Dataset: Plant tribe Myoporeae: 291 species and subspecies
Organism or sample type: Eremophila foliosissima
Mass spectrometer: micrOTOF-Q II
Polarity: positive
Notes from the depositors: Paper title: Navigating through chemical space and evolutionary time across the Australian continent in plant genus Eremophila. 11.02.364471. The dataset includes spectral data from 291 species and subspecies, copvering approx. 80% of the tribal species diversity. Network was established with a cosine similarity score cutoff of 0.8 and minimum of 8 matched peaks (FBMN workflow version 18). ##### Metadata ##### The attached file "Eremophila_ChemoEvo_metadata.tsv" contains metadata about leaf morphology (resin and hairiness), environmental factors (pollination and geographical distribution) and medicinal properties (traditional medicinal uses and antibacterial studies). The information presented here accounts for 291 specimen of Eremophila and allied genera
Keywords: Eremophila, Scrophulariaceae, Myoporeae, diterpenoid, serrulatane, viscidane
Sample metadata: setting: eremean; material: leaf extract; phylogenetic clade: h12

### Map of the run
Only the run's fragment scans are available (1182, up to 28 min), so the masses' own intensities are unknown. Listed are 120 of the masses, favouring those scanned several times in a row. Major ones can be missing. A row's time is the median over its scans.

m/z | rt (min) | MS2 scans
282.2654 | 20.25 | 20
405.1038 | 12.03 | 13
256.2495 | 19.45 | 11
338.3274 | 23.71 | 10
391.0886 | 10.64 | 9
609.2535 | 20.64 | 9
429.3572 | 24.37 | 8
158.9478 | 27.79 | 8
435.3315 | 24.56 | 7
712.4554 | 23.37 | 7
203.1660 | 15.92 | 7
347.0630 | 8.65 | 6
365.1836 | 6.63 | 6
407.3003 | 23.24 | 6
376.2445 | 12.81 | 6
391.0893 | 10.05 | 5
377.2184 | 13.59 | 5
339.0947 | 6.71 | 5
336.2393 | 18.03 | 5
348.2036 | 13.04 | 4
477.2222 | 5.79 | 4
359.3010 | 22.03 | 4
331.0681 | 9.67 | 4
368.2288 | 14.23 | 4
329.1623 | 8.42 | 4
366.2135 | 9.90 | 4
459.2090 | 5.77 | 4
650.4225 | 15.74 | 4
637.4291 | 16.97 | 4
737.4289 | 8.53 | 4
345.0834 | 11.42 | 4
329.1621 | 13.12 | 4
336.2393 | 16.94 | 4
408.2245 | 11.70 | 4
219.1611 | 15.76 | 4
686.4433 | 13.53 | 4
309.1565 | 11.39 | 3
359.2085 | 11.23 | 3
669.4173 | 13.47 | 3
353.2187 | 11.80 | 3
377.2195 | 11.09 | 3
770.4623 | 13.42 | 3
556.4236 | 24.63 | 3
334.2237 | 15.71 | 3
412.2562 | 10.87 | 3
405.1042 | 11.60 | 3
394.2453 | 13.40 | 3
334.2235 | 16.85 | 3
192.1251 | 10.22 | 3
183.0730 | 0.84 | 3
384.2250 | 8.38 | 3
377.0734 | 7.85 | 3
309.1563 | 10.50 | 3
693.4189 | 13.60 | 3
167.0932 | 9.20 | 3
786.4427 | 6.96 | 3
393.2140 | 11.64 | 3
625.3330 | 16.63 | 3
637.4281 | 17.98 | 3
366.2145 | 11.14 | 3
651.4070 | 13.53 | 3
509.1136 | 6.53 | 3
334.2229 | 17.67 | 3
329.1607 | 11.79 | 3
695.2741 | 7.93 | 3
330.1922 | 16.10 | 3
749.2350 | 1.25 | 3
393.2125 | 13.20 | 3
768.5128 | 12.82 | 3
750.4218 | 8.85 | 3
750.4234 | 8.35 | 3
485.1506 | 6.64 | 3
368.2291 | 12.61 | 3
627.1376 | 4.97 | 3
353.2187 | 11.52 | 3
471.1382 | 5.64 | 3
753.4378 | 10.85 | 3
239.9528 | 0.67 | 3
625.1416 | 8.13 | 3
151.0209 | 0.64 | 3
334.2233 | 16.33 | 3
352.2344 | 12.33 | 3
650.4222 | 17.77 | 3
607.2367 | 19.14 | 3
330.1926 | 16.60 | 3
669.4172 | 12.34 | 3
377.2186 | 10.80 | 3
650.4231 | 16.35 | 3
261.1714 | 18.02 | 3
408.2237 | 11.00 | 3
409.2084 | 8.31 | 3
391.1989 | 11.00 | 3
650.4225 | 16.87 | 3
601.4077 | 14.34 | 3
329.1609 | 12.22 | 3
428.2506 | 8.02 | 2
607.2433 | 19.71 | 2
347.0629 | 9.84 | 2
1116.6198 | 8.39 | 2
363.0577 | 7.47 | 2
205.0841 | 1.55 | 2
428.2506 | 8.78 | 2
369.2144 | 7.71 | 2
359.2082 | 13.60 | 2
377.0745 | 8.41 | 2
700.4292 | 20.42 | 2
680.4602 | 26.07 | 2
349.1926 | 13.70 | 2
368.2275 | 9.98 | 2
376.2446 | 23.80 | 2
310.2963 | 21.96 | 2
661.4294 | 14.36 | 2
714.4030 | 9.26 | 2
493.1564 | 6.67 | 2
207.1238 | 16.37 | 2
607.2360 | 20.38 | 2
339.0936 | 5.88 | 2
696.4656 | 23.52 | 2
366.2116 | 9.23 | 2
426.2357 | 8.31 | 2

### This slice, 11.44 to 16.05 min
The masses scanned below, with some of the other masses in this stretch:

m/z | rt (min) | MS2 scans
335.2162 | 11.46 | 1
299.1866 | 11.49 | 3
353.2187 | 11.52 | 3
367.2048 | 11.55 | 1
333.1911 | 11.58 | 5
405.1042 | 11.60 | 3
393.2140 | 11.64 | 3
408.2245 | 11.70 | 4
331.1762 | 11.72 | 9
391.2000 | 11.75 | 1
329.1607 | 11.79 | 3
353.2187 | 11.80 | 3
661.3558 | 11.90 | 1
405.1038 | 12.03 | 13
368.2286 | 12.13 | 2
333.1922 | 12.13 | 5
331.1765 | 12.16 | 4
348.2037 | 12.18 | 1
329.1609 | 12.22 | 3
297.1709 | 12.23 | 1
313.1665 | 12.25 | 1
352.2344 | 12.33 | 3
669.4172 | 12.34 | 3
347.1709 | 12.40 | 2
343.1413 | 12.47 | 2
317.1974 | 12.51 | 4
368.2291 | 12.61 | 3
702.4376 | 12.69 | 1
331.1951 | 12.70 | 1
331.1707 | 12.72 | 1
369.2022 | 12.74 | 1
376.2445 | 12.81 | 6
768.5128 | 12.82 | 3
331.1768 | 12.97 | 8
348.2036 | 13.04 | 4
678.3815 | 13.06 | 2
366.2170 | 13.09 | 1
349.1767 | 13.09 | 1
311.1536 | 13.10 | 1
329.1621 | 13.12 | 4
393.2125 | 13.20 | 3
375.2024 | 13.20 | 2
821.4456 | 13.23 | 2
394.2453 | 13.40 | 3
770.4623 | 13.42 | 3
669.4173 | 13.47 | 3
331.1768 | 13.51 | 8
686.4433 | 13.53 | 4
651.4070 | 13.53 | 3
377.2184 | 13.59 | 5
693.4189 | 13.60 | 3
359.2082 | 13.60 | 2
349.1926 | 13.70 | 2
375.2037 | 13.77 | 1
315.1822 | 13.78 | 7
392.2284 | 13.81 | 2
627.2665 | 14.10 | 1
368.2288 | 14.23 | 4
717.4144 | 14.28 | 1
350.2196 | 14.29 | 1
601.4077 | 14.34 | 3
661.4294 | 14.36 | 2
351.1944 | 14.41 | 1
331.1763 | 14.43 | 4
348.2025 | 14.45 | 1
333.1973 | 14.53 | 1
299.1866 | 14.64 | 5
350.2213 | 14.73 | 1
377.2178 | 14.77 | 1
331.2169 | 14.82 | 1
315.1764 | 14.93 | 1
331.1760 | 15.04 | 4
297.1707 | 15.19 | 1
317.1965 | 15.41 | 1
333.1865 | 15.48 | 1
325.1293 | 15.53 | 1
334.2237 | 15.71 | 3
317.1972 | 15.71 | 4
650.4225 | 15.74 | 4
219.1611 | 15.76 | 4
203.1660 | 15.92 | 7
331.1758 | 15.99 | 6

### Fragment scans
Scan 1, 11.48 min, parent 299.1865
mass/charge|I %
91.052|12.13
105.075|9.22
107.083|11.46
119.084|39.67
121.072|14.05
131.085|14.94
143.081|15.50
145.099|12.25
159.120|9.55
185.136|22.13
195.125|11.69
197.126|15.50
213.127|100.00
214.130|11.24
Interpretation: Best ion formula, uncertain: C16H27O5+.
Peak assignments: 213.127 C15H17O+; 195.125 C8H19O5+; 131.085 C10H11+; 119.084 C9H11+

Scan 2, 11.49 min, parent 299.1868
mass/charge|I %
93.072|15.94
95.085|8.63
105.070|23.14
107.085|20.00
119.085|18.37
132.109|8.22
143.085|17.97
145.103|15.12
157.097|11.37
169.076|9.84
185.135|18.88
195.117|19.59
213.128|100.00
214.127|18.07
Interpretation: Best ion formula, uncertain: C16H27O5+. This scan alone may not settle the call.
Peak assignments: 213.128 C15H17O+; 195.117 C15H15+; 143.085 C11H11+; 119.085 C9H11+; 107.085 C8H11+; 105.070 C8H9+; 95.085 C7H11+

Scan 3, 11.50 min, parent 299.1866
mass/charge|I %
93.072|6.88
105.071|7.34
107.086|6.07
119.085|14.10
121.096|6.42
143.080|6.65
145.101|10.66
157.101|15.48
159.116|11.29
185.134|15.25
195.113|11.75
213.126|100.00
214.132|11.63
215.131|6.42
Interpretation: Best ion formula, uncertain: C16H27O5+. This scan alone may not settle the call.
Peak assignments: 213.126 C15H17O+; 185.134 C14H17+; 159.116 C12H15+; 157.101 C12H13+; 119.085 C9H11+; 107.086 C8H11+; 105.071 C8H9+

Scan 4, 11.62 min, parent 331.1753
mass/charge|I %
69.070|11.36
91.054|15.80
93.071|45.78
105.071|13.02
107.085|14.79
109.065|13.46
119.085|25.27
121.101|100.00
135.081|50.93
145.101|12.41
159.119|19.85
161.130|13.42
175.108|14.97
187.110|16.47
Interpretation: Best ion formula, uncertain: C16H27O7+. The call may need more than this one scan.
Peak assignments: 187.110 C13H15O+; 119.085 C9H11+; 109.065 C7H9O+; 107.085 C8H11+; 105.071 C8H9+; 93.071 C7H9+; 91.054 C7H7+; 69.070 C5H9+

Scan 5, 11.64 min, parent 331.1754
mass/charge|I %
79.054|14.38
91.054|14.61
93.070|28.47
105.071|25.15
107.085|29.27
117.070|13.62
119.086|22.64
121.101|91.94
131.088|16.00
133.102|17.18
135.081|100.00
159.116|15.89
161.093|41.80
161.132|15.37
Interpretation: Best ion formula, uncertain: C16H27O7+. The call may need more than this one scan.
Peak assignments: 161.132 C12H17+; 159.116 C12H15+; 133.102 C10H13+; 119.086 C9H11+; 117.070 C9H9+; 107.085 C8H11+; 105.071 C8H9+; 93.070 C7H9+; 91.054 C7H7+; 79.054 C6H7+

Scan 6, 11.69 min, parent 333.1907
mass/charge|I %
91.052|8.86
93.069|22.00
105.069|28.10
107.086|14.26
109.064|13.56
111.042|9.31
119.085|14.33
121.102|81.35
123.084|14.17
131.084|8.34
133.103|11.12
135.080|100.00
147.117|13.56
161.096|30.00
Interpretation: Best ion formula, uncertain: C16H29O7+.
Peak assignments: 161.096 C11H13O+; 147.117 C11H15+; 131.084 C10H11+; 119.085 C9H11+; 111.042 C6H7O2+; 109.064 C7H9O+; 107.086 C8H11+; 105.069 C8H9+; 93.069 C7H9+

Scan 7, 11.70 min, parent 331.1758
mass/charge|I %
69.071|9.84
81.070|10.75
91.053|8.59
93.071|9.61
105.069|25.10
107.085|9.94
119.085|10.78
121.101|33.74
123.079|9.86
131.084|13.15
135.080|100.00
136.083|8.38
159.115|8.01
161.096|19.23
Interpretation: Best ion formula, uncertain: C16H27O7+. The call may need more than this one scan.
Peak assignments: 161.096 C11H13O+; 159.115 C12H15+; 131.084 C10H11+; 123.079 C8H11O+; 119.085 C9H11+; 107.085 C8H11+; 105.069 C8H9+; 93.071 C7H9+; 91.053 C7H7+; 81.070 C6H9+; 69.071 C5H9+

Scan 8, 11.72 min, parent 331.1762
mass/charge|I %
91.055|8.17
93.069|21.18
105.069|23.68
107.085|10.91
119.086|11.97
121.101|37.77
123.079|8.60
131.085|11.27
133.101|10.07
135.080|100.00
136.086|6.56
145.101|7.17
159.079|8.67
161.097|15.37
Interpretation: Best ion formula, uncertain: C16H27O7+. The call may need more than this one scan.
Peak assignments: 161.097 C11H13O+; 159.079 C11H11O+; 133.101 C10H13+; 131.085 C10H11+; 123.079 C8H11O+; 119.086 C9H11+; 107.085 C8H11+; 105.069 C8H9+; 93.069 C7H9+; 91.055 C7H7+

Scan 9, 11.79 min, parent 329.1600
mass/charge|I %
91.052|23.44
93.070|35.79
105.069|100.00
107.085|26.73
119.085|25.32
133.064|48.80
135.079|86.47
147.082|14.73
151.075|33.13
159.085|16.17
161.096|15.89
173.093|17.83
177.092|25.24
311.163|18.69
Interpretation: Best ion formula, uncertain: C16H25O7+.
Peak assignments: 177.092 C11H13O2+; 161.096 C11H13O+; 151.075 C9H11O2+; 147.082 C10H11O+; 133.064 C9H9O+; 119.085 C9H11+; 107.085 C8H11+; 105.069 C8H9+; 93.070 C7H9+

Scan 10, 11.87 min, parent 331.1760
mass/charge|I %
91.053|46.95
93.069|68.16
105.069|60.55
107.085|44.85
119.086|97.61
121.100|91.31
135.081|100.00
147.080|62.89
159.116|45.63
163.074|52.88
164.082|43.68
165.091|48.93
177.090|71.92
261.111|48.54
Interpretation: Best ion formula, uncertain: C16H27O7+. The call may need more than this one scan.
Peak assignments: 261.111 C15H17O4+; 177.090 C11H13O2+; 165.091 C10H13O2+; 163.074 C10H11O2+; 159.116 C12H15+; 147.080 C10H11O+; 119.086 C9H11+; 107.085 C8H11+; 105.069 C8H9+; 93.069 C7H9+; 91.053 C7H7+

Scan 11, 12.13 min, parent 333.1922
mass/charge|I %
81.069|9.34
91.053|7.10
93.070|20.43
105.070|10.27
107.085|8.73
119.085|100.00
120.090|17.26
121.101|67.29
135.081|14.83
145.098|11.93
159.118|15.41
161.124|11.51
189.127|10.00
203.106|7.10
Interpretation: Best ion formula, uncertain: C16H29O7+.
Peak assignments: 203.106 C13H15O2+; 189.127 C13H17O+; 159.118 C12H15+; 119.085 C9H11+; 107.085 C8H11+; 105.070 C8H9+; 93.070 C7H9+; 91.053 C7H7+; 81.069 C6H9+

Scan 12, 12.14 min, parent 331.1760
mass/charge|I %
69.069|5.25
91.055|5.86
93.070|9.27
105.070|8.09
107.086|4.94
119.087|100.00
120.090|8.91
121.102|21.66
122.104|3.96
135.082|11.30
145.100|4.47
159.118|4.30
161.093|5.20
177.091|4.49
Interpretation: Ion C16H27O7+, likely [M+H]+ of C16H26O7; structure open.
Peak assignments: 177.091 C11H13O2+; 159.118 C12H15+; 119.087 C9H11+; 107.086 C8H11+; 105.070 C8H9+; 93.070 C7H9+; 91.055 C7H7+; 69.069 C5H9+

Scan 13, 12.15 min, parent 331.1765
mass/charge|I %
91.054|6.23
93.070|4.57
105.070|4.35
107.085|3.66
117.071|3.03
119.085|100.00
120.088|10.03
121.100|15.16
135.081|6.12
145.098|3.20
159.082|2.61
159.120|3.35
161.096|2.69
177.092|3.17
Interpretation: Ion C16H27O7+, likely [M+H]+ of C16H26O7; structure open.
Peak assignments: 119.085 C9H11+; 105.070 C8H9+; 93.070 C7H9+; 91.054 C7H7+

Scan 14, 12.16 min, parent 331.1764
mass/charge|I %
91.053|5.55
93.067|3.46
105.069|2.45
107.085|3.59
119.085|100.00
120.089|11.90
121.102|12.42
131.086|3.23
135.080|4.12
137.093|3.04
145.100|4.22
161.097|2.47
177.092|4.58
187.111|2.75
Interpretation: Ion C16H27O7+, likely [M+H]+ of C16H26O7; structure open.
Peak assignments: 177.092 C11H13O2+; 119.085 C9H11+; 91.053 C7H7+

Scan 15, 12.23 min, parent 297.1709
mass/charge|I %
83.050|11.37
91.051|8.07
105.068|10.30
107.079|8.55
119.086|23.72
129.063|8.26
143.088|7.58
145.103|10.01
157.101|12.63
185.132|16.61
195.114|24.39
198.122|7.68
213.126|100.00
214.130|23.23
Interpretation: Best ion formula, uncertain: C16H25O5+.
Peak assignments: 213.126 C15H17O+; 185.132 C14H17+; 157.101 C12H13+; 119.086 C9H11+; 105.068 C8H9+; 83.050 C5H7O+

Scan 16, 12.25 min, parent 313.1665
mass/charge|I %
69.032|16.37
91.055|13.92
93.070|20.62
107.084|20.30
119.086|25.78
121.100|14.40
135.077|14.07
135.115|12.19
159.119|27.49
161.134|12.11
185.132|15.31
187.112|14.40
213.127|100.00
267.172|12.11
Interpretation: Best ion formula, uncertain: C16H25O6+.
Peak assignments: 213.127 C15H17O+; 187.112 C13H15O+; 185.132 C14H17+; 161.134 C12H17+; 135.115 C10H15+; 119.086 C9H11+; 107.084 C8H11+; 93.070 C7H9+; 91.055 C7H7+; 69.032 C4H5O+

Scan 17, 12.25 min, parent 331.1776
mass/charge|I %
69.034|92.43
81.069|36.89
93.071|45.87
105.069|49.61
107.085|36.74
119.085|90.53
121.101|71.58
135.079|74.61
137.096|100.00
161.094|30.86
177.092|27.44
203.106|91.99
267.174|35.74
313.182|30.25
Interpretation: Best ion formula, uncertain: C16H27O7+. This scan alone may not settle the call.
Peak assignments: 203.106 C13H15O2+; 177.092 C11H13O2+; 161.094 C11H13O+; 137.096 C9H13O+; 119.085 C9H11+; 107.085 C8H11+; 105.069 C8H9+; 93.071 C7H9+; 81.069 C6H9+; 69.034 C4H5O+

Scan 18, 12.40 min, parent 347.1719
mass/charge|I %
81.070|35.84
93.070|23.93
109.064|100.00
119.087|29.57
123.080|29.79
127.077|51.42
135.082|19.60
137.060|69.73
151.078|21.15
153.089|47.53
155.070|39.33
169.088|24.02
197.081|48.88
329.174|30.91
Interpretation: Best ion formula, uncertain: C16H27O8+.
Peak assignments: 197.081 C10H13O4+; 155.070 C8H11O3+; 153.089 C9H13O2+; 137.060 C8H9O2+; 127.077 C7H11O2+; 123.080 C8H11O+; 119.087 C9H11+; 109.064 C7H9O+; 93.070 C7H9+; 81.070 C6H9+

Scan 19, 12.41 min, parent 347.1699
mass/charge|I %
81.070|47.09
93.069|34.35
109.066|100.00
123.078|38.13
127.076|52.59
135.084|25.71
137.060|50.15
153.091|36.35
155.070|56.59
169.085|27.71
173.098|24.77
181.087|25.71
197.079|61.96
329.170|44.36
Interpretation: Best ion formula, uncertain: C16H27O8+.
Peak assignments: 197.079 C10H13O4+; 181.087 C10H13O3+; 173.098 C12H13O+; 169.085 C9H13O3+; 155.070 C8H11O3+; 153.091 C9H13O2+; 137.060 C8H9O2+; 127.076 C7H11O2+; 109.066 C7H9O+; 93.069 C7H9+; 81.070 C6H9+

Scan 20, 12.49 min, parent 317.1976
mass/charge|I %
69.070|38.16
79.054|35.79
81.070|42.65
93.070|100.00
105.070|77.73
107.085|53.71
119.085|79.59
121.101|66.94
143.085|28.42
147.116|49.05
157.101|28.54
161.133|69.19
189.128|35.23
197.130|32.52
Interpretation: Ion C16H29O6+, likely [M+H]+ of C16H28O6; structure open. This scan alone may not settle the call.
Peak assignments: 189.128 C13H17O+; 161.133 C12H17+; 157.101 C12H13+; 147.116 C11H15+; 143.085 C11H11+; 119.085 C9H11+; 107.085 C8H11+; 105.070 C8H9+; 93.070 C7H9+; 81.070 C6H9+; 79.054 C6H7+; 69.070 C5H9+

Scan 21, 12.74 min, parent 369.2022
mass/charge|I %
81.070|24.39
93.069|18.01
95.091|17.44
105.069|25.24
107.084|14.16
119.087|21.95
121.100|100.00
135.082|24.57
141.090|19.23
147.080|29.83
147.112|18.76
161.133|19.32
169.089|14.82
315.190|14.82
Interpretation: Best ion formula, uncertain: C21H30NaO4+.
Peak assignments: 315.190 C18H28NaO3+; 161.133 C12H17+; 141.090 C8H13O2+; 119.087 C9H11+; 105.069 C8H9+; 81.070 C6H9+
Ranked candidates for C21H30O4 [M+Na]+: Corticosterone, CC12CCC(=O)C=C1CCC1C2C(O)CC2(C)C(C(=O)CO)CCC12 (0.21); none of these (0.79)

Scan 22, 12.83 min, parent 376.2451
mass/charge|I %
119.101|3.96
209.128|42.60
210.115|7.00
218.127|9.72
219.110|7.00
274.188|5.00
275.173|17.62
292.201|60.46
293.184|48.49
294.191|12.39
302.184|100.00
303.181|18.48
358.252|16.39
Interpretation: Best ion formula, uncertain: C22H34NO4+. This scan alone may not settle the call.

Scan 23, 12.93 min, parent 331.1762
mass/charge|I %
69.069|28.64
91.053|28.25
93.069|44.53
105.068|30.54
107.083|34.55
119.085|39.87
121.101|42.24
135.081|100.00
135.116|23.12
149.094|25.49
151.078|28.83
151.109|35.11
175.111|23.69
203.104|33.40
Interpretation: Best ion formula, uncertain: C16H27O7+. The call may need more than this one scan.
Peak assignments: 175.111 C12H15O+; 149.094 C10H13O+; 135.116 C10H15+; 119.085 C9H11+; 105.068 C8H9+; 93.069 C7H9+; 91.053 C7H7+; 69.069 C5H9+

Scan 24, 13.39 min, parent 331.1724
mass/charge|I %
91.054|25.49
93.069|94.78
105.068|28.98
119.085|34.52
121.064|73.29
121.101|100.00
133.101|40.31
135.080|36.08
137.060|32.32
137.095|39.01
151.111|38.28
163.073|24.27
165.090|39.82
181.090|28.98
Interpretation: Best ion formula, uncertain: C16H27O7+. The call may need more than this one scan.
Peak assignments: 165.090 C10H13O2+; 151.111 C10H15O+; 137.095 C9H13O+; 137.060 C8H9O2+; 133.101 C10H13+; 121.064 C8H9O+; 119.085 C9H11+; 93.069 C7H9+; 91.054 C7H7+

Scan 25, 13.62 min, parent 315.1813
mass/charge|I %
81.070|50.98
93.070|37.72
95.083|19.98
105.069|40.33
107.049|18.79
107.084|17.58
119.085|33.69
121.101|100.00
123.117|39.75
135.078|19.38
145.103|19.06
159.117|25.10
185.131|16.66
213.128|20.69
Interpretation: Best ion formula, uncertain: C16H27O6+. This ion alone may not settle the call.
Peak assignments: 213.128 C15H17O+; 185.131 C14H17+; 159.117 C12H15+; 123.117 C9H15+; 119.085 C9H11+; 107.084 C8H11+; 107.049 C7H7O+; 105.069 C8H9+; 93.070 C7H9+; 81.070 C6H9+

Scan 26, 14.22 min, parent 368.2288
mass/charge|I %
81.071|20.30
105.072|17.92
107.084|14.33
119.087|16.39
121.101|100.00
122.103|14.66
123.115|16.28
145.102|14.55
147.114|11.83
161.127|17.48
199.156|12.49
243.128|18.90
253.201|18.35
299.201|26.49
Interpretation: Best ion formula, uncertain: C17H30N5O4+. The call may need more than this one scan.
Peak assignments: 253.201 C13H25N4O+; 199.156 C9H19N4O+; 161.127 C7H17N2O2+; 147.114 C6H15N2O2+; 123.115 C9H15+; 119.087 C9H11+; 107.084 C8H11+; 105.072 C8H9+; 81.071 C6H9+

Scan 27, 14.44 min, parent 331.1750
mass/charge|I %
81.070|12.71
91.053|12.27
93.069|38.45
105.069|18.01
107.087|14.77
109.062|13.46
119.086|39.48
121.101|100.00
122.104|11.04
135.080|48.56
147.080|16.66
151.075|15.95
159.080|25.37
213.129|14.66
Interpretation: Best ion formula, uncertain: C16H27O7+. The call may need more than this one scan.
Peak assignments: 213.129 C15H17O+; 159.080 C11H11O+; 151.075 C9H11O2+; 147.080 C10H11O+; 119.086 C9H11+; 107.087 C8H11+; 105.069 C8H9+; 93.069 C7H9+; 91.053 C7H7+; 81.070 C6H9+

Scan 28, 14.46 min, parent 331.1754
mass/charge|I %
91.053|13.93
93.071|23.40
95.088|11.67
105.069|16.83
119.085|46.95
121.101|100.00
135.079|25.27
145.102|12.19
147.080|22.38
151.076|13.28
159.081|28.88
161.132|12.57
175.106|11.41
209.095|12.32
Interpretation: Best ion formula, uncertain: C16H27O7+. The call may need more than this one scan.
Peak assignments: 161.132 C12H17+; 159.081 C11H11O+; 151.076 C9H11O2+; 147.080 C10H11O+; 119.085 C9H11+; 105.069 C8H9+; 93.071 C7H9+; 91.053 C7H7+

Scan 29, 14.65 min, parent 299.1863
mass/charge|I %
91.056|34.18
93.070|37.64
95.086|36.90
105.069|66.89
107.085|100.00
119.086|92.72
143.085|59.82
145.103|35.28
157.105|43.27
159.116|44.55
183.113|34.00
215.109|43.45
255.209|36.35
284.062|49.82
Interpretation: Best ion formula, uncertain: C16H27O5+. This scan alone may not settle the call.
Peak assignments: 215.109 C14H15O2+; 159.116 C12H15+; 143.085 C11H11+; 119.086 C9H11+; 107.085 C8H11+; 105.069 C8H9+; 95.086 C7H11+; 93.070 C7H9+; 91.056 C7H7+
Ranked candidates for C16H26O5 [M+H]+: 4-Epi-7-epi-brefeldin A seco-acid, CC(O)CCCC=CC1CC(O)CC1C(O)C=CC(=O)O (0.09); Artemether, COC1OC2OC3(C)CCC4C(C)CCC(C1C)C24OO3 (0.04); none of these (0.87)

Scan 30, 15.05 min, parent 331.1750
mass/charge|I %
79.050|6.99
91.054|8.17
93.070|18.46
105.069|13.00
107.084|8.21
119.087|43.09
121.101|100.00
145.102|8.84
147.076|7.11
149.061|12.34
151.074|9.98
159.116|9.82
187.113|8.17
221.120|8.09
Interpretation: Best ion formula, uncertain: C16H27O7+. The call may need more than this one scan.
Peak assignments: 221.120 C13H17O3+; 187.113 C13H15O+; 159.116 C12H15+; 151.074 C9H11O2+; 149.061 C9H9O2+; 119.087 C9H11+; 107.084 C8H11+; 105.069 C8H9+; 93.070 C7H9+; 91.054 C7H7+

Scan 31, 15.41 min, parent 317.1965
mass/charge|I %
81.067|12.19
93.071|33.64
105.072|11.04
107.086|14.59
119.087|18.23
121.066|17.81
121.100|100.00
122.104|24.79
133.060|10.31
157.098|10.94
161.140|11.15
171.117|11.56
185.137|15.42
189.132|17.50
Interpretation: Best ion formula, uncertain: C16H29O6+. This scan alone may not settle the call.
Peak assignments: 171.117 C13H15+; 121.066 C8H9O+; 107.086 C8H11+; 93.071 C7H9+

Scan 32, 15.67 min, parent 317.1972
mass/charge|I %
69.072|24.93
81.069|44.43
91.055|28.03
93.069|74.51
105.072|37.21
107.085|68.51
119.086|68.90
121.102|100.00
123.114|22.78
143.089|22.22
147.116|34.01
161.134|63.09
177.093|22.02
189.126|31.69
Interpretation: Best ion formula, uncertain: C16H29O6+. This scan alone may not settle the call.
Peak assignments: 189.126 C13H17O+; 161.134 C12H17+; 147.116 C11H15+; 119.086 C9H11+; 107.085 C8H11+; 93.069 C7H9+; 91.055 C7H7+; 81.069 C6H9+

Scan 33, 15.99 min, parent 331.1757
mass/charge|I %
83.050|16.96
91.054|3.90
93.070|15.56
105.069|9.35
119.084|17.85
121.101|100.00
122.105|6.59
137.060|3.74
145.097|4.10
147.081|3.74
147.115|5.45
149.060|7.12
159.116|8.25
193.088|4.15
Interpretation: Best ion formula, uncertain: C16H27O7+. The call may need more than this one scan.
Peak assignments: 159.116 C12H15+; 149.060 C9H9O2+; 119.084 C9H11+; 105.069 C8H9+; 93.070 C7H9+; 83.050 C5H7O+

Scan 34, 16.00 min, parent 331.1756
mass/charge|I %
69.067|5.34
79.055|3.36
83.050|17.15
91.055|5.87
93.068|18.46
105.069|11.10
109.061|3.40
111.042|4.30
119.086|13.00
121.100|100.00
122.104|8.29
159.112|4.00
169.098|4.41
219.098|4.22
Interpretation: Best ion formula, uncertain: C16H27O7+. The call may need more than this one scan.
Peak assignments: 119.086 C9H11+; 105.069 C8H9+; 93.068 C7H9+; 91.055 C7H7+; 83.050 C5H7O+

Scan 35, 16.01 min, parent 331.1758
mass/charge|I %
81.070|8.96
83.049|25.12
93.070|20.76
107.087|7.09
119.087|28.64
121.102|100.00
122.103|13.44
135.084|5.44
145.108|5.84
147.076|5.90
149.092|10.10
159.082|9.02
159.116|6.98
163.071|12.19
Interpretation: Best ion formula, uncertain: C16H27O7+. The call may need more than this one scan.
Peak assignments: 159.116 C12H15+; 119.087 C9H11+; 107.087 C8H11+; 93.070 C7H9+; 83.049 C5H7O+; 81.070 C6H9+

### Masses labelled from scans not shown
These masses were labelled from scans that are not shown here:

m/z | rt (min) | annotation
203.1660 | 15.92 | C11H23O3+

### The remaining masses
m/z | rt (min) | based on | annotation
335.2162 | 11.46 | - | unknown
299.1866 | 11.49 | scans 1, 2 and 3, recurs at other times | tentatively C16H27O5+ (perhaps background, or a peak's tail)
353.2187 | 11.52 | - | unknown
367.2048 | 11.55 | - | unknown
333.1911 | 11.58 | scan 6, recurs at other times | tentatively C16H29O7+ (perhaps background, or a peak's tail)
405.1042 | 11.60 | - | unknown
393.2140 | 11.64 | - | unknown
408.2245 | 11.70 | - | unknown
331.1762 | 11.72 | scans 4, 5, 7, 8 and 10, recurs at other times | tentatively C16H27O7+ (perhaps background, or a peak's tail)
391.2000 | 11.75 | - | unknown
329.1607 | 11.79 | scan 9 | tentatively C16H25O7+
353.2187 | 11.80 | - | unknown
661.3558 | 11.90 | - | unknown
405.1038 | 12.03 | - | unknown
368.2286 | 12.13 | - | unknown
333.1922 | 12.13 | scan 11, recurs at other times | tentatively C16H29O7+ (perhaps background, or a peak's tail)
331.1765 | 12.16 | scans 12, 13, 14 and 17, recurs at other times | probably C16H26O7 [M+H]+ (perhaps background, or a peak's tail)
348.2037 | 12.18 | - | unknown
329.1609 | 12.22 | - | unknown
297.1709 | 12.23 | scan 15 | tentatively C16H25O5+
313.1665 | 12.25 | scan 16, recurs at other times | tentatively C16H25O6+ (perhaps background, or a peak's tail)
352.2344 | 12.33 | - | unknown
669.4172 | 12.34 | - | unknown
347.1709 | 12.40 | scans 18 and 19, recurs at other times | tentatively C16H27O8+ (perhaps background, or a peak's tail)
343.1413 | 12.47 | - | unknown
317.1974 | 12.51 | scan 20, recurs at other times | probably C16H28O6 [M+H]+ (perhaps background, or a peak's tail)
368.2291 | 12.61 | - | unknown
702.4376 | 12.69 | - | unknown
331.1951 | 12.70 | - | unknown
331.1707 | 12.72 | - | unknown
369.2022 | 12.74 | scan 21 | tentatively C21H30NaO4+
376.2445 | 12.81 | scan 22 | tentatively C22H34NO4+
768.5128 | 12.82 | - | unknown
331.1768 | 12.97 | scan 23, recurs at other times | tentatively C16H27O7+ (perhaps background, or a peak's tail)
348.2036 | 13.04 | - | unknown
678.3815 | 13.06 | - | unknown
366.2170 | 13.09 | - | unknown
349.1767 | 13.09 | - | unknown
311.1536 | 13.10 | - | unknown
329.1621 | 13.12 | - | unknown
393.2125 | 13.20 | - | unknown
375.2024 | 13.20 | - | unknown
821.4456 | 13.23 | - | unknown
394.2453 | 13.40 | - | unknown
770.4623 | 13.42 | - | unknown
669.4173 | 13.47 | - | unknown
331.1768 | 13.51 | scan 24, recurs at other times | tentatively C16H27O7+ (perhaps background, or a peak's tail)
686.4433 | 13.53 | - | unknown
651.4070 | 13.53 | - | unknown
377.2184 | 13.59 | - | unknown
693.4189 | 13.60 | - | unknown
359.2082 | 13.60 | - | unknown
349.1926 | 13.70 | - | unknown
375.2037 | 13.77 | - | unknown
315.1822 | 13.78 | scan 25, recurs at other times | tentatively C16H27O6+ (perhaps background, or a peak's tail)
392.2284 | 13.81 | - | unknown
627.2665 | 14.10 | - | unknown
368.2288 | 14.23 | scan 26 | tentatively C17H30N5O4+
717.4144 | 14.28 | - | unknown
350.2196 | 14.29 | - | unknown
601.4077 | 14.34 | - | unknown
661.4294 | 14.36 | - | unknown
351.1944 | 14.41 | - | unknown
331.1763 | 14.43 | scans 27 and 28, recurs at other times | tentatively C16H27O7+ (perhaps background, or a peak's tail)
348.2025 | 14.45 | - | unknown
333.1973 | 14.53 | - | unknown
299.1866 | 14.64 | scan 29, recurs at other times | tentatively C16H27O5+ (perhaps background, or a peak's tail)
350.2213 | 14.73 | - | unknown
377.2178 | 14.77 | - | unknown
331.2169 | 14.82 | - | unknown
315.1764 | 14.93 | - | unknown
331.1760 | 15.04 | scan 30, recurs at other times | tentatively C16H27O7+ (perhaps background, or a peak's tail)
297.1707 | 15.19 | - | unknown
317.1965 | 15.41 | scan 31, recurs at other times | tentatively C16H29O6+ (perhaps background, or a peak's tail)
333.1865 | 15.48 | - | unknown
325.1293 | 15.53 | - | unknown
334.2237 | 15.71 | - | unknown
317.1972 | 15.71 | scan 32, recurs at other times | tentatively C16H29O6+ (perhaps background, or a peak's tail)
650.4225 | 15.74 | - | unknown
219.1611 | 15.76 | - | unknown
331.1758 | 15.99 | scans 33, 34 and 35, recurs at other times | tentatively C16H27O7+ (perhaps background, or a peak's tail)